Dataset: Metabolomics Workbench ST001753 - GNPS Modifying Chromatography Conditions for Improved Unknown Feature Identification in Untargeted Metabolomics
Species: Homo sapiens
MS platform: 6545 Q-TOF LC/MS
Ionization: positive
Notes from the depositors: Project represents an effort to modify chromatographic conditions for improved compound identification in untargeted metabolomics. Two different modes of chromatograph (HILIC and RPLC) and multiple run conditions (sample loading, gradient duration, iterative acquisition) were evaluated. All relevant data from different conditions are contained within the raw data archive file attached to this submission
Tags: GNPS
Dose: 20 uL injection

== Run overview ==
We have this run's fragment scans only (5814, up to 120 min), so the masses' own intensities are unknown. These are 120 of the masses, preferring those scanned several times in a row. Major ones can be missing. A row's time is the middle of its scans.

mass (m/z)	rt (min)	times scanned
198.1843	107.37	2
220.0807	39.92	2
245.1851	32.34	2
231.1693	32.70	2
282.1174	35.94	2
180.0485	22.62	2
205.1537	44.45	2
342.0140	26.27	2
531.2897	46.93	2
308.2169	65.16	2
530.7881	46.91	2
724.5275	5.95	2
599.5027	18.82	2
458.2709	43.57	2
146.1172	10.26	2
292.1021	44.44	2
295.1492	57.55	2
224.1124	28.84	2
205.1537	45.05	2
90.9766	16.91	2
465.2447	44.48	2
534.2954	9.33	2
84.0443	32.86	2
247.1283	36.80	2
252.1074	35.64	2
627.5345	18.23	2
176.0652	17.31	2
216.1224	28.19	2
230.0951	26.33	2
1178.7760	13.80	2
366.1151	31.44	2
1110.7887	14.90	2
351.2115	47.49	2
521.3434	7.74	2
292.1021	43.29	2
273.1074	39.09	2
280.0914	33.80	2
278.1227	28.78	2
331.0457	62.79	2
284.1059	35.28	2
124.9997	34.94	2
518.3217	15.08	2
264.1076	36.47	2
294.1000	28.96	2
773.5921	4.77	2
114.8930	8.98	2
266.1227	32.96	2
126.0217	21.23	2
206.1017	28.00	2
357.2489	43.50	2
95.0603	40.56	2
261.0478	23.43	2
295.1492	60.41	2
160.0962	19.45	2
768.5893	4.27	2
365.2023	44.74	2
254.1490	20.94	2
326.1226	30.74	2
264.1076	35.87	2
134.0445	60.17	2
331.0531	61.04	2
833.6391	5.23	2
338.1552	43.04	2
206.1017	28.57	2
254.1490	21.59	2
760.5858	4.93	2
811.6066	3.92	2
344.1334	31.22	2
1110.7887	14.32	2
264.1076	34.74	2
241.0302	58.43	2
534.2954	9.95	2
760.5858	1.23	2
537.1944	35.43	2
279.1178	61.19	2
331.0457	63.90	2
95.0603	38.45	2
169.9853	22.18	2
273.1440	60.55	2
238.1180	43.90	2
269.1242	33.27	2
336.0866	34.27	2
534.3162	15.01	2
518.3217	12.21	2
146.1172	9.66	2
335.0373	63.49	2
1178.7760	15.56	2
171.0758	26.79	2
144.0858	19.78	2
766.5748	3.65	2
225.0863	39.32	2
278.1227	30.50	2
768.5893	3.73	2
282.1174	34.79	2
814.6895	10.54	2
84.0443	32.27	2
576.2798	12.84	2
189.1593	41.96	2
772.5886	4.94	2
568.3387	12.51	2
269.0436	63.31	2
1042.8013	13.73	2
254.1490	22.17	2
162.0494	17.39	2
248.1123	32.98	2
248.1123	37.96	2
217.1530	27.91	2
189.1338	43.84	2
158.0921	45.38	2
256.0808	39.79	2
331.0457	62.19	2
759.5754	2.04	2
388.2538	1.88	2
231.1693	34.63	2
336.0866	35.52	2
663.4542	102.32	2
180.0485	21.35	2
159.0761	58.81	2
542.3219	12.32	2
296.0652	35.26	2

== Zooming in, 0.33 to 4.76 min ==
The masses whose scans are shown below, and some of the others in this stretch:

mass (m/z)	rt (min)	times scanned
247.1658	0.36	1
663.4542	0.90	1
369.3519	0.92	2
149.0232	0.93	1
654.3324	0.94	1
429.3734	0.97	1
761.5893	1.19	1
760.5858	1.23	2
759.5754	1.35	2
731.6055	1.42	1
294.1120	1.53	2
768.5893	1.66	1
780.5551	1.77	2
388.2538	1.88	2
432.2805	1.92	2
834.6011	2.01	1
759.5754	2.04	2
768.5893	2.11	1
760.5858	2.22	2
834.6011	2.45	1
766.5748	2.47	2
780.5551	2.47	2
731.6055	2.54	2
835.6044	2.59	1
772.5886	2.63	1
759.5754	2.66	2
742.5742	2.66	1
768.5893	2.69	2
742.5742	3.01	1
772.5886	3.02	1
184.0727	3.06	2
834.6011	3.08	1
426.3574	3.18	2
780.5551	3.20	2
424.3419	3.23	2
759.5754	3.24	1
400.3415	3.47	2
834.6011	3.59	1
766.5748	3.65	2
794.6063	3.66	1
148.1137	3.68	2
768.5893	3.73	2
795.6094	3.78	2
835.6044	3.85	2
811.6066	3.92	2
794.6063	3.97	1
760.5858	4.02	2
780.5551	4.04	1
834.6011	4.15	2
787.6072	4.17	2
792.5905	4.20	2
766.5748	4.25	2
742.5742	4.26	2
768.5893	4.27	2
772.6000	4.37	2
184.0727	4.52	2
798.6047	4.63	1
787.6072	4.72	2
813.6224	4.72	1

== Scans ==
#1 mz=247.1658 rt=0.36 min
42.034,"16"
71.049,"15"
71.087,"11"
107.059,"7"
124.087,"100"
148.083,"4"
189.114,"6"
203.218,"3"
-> Composition C12H19N6+; not identified further. (p = 0.94).
Peak formulas, by exact mass: 42.034 C2H4N+; 124.087 C6H10N3+; 189.114 C10H13N4+ (C2H6N2 lost)

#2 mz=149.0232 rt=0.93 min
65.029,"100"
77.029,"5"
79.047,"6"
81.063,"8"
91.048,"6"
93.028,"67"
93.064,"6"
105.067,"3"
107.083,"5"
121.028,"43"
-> Tentative composition C8H5O3+. Some main peaks are unassigned, so the spectrum may be mixed.

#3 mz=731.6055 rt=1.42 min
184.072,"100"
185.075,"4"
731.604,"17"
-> Composition C41H84N2O6P+; not identified further. (p = 1.00). Likely class: Sphingolipids.
Peak formulas, by exact mass: 184.072 C5H15NO4P+; 731.604 C41H84N2O6P+ (precursor)

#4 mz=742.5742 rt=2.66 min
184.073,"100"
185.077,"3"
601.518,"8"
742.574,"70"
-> Lipid: PC O-34:3 (C42H80NO7P, [M+H]+). Sum composition; the individual chains are not resolved.
Peak formulas, by exact mass: 184.073 C5H15NO4P+; 601.518 C39H69O4+; 742.574 C42H81NO7P+ (precursor)

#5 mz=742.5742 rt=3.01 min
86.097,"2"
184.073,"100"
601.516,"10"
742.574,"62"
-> ether phosphatidylcholine; PC O-34:3; C42H80NO7P; [M+H]+. Only the total of carbons and double bonds is known.
Peak formulas, by exact mass: 184.073 C5H15NO4P+; 601.516 C39H69O4+; 742.574 C42H81NO7P+ (precursor)

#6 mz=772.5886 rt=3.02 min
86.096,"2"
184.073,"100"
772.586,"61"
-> Ion C43H83NO8P+, likely [M+H]+ of C43H82NO8P; structure open. (p = 0.99). Likely class: Glycerophospholipids.
Peak formulas, by exact mass: 184.073 C5H15NO4P+; 772.586 C43H83NO8P+ (precursor)

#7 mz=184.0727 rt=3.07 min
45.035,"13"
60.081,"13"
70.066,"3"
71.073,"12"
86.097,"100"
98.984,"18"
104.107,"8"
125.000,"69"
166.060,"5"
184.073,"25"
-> Composition C5H15NO4P+; not identified further. May be an in-source fragment. (p = 1.00).
Peak formulas, by exact mass: 60.081 C3H10N+; 86.097 C5H12N+ (H3PO4 lost); 98.984 H4O4P+ (C5H11N lost); 104.107 C5H14NO+ (HPO3 lost); 125.000 C2H6O4P+ (C3H9N lost); 184.073 C5H15NO4P+ (precursor)

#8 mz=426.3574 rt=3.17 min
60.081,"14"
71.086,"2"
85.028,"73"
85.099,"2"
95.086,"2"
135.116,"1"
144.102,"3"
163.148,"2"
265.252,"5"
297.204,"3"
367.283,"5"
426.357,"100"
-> Composition C25H48NO4+; not identified further. (p = 1.00). Likely class: Fatty Acyls.
Peak formulas, by exact mass: 60.081 C3H10N+; 85.028 C4H5O2+; 144.102 C7H14NO2+; 265.252 C18H33O+; 367.283 C22H39O4+ (C3H9N lost); 426.357 C25H48NO4+ (precursor)

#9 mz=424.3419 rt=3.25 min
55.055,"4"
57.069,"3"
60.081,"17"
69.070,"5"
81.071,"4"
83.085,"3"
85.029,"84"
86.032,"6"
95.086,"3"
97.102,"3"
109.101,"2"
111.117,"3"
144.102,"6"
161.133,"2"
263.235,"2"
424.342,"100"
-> Composition C25H46NO4+; not identified further. (p = 1.00).
Peak formulas, by exact mass: 55.055 C4H7+; 60.081 C3H10N+; 69.070 C5H9+; 81.071 C6H9+; 85.029 C4H5O2+; 144.102 C7H14NO2+; 424.342 C25H46NO4+ (precursor)

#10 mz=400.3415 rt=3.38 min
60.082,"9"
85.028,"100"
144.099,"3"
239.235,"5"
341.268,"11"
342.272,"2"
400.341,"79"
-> Composition C23H46NO4+; not identified further. (p = 1.00). Likely class: Fatty Acyls.
Peak formulas, by exact mass: 60.082 C3H10N+; 85.028 C4H5O2+; 341.268 C20H37O4+ (C3H9N lost); 400.341 C23H46NO4+ (precursor)

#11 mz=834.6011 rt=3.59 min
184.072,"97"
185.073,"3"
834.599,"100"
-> [M+H]+ of PC 40:6, C48H84NO8P. (p = 0.98).
Peak formulas, by exact mass: 184.072 C5H15NO4P+; 834.599 C48H85NO8P+ (precursor)

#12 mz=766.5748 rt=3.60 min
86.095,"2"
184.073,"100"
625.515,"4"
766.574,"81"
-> Composition C44H81NO7P+; not identified further. (p = 0.98). Likely class: Glycerophospholipids.
Peak formulas, by exact mass: 184.073 C5H15NO4P+; 766.574 C44H81NO7P+ (precursor)

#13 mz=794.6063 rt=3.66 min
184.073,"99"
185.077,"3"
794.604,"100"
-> Level 3: PC O-38:5 | C46H84NO7P | [M+H]+.
Peak formulas, by exact mass: 184.073 C5H15NO4P+; 794.604 C46H85NO7P+ (precursor)

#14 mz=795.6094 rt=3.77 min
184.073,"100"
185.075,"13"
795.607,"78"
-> Probably PC O-38:5, C46H84NO7P, as [M+H]+. The selected precursor is its M+1 isotope peak. (p = 0.90)

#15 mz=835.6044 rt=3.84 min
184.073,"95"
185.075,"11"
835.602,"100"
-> Probably PC 40:6, C48H84NO8P, as [M+H]+. The selected precursor is its M+1 isotope peak. (p = 0.77)

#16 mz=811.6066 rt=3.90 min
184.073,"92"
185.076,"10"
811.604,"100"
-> [M+H]+ of PC 38:4, C46H84NO8P. The selected precursor is its M+1 isotope peak. (p = 0.91)

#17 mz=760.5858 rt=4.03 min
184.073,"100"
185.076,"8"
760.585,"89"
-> Ion C42H83NO8P+, likely [M+H]+ of C42H82NO8P; structure open. (p = 0.98).
Peak formulas, by exact mass: 184.073 C5H15NO4P+; 760.585 C42H83NO8P+ (precursor)

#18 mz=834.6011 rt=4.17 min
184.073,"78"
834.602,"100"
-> [M+H]+ of PC 40:6, C48H84NO8P. (p = 0.98).
Peak formulas, by exact mass: 184.073 C5H15NO4P+; 834.602 C48H85NO8P+ (precursor)

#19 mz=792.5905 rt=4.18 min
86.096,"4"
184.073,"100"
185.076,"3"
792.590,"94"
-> Ion C46H83NO7P+, likely [M+H]+ of C46H82NO7P; structure open. (p = 0.89).
Peak formulas, by exact mass: 184.073 C5H15NO4P+; 792.590 C46H83NO7P+ (precursor)

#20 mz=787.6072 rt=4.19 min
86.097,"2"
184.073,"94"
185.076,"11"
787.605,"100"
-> Composition C44H85NO8P+; not identified further. The selected precursor is its M+1 isotope peak. (p = 0.95)

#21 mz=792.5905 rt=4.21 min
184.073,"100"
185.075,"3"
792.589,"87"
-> Level 3: PC O-38:6 | C46H82NO7P | [M+H]+.
Peak formulas, by exact mass: 184.073 C5H15NO4P+; 792.589 C46H83NO7P+ (precursor)

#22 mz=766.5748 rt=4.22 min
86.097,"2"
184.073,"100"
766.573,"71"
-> Composition C44H81NO7P+; not identified further. (p = 0.98). Likely class: Glycerophospholipids.
Peak formulas, by exact mass: 184.073 C5H15NO4P+; 766.573 C44H81NO7P+ (precursor)

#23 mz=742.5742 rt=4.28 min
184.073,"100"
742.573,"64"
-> Ion C42H81NO7P+, likely [M+H]+ of C42H80NO7P; structure open. (p = 0.86). Likely class: Glycerophospholipids.
Peak formulas, by exact mass: 184.073 C5H15NO4P+; 742.573 C42H81NO7P+ (precursor)

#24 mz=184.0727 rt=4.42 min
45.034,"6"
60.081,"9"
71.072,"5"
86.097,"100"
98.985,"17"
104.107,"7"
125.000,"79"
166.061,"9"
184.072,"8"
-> Composition C5H15NO4P+; not identified further. May be an in-source fragment. (p = 1.00).
Peak formulas, by exact mass: 45.034 C2H5O+; 60.081 C3H10N+; 86.097 C5H12N+ (H3PO4 lost); 98.985 H4O4P+ (C5H11N lost); 104.107 C5H14NO+ (HPO3 lost); 125.000 C2H6O4P+ (C3H9N lost); 184.072 C5H15NO4P+ (precursor)

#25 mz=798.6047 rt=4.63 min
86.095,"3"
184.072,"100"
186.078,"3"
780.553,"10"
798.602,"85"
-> Tentative composition C45H85NO8P+. (p = 0.89). Likely class: Glycerophospholipids.
Peak formulas, by exact mass: 798.602 C45H85NO8P+ (precursor)

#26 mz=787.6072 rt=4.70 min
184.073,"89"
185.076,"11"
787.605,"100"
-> Tentative composition C44H85NO8P+. The selected precursor is its M+1 isotope peak. (p = 0.63)

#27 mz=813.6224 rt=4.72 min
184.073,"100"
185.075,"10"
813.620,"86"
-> [M+H]+ of PC 38:3, C46H86NO8P. The selected precursor is its M+1 isotope peak. (p = 0.93)

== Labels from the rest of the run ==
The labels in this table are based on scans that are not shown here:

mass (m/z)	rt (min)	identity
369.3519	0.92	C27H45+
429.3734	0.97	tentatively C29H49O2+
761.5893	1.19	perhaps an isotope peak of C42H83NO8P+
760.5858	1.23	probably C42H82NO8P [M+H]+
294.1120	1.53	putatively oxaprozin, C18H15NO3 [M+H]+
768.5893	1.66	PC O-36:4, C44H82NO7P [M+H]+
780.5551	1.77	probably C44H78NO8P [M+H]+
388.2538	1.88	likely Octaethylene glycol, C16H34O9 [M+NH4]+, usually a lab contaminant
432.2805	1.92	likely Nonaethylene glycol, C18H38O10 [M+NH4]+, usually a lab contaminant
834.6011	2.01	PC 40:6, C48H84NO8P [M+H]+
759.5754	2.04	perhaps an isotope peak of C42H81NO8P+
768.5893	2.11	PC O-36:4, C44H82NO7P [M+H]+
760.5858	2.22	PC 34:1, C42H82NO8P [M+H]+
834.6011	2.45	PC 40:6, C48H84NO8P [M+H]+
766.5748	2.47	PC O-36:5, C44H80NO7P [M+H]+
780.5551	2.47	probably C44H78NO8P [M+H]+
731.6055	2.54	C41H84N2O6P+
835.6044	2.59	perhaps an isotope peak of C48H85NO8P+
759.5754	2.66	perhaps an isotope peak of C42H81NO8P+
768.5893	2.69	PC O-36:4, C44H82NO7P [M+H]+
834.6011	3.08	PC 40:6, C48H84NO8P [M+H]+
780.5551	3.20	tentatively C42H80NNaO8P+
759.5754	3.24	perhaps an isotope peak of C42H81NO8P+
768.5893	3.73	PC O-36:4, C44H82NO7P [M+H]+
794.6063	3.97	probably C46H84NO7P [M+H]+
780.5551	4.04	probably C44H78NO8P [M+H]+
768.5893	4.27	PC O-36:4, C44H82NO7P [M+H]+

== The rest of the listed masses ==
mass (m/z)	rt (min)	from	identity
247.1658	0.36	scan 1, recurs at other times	C12H19N6+ (perhaps background, or a peak's tail)
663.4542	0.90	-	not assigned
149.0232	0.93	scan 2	tentatively C8H5O3+ (the spectrum may be mixed)
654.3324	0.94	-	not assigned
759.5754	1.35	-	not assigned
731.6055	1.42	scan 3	C41H84N2O6P+
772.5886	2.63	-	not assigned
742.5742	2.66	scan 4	PC O-34:3, C42H80NO7P [M+H]+
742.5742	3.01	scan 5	PC O-34:3, C42H80NO7P [M+H]+
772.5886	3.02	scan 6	probably C43H82NO8P [M+H]+
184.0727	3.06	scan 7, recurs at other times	C5H15NO4P+ (perhaps background, or a peak's tail)
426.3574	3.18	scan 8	C25H48NO4+
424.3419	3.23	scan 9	C25H46NO4+
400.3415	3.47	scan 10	C23H46NO4+
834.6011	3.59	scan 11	PC 40:6, C48H84NO8P [M+H]+
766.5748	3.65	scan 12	C44H81NO7P+
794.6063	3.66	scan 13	PC O-38:5, C46H84NO7P [M+H]+
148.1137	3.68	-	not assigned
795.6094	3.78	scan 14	perhaps an isotope peak of C46H85NO7P+
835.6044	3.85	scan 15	perhaps an isotope peak of C48H85NO8P+
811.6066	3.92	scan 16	perhaps an isotope peak of C46H85NO8P+
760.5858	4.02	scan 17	probably C42H82NO8P [M+H]+
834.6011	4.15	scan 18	PC 40:6, C48H84NO8P [M+H]+
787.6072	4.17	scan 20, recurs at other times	perhaps an isotope peak of C44H85NO8P+ (perhaps background, or a peak's tail)
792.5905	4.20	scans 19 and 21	PC O-38:6, C46H82NO7P [M+H]+
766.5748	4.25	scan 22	C44H81NO7P+
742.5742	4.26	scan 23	probably C42H80NO7P [M+H]+
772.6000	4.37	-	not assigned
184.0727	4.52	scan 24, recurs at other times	C5H15NO4P+ (perhaps background, or a peak's tail)
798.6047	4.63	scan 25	tentatively C45H85NO8P+
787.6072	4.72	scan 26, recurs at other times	perhaps an isotope peak of C44H85NO8P+ (perhaps background, or a peak's tail)
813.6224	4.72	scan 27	perhaps an isotope peak of C46H87NO8P+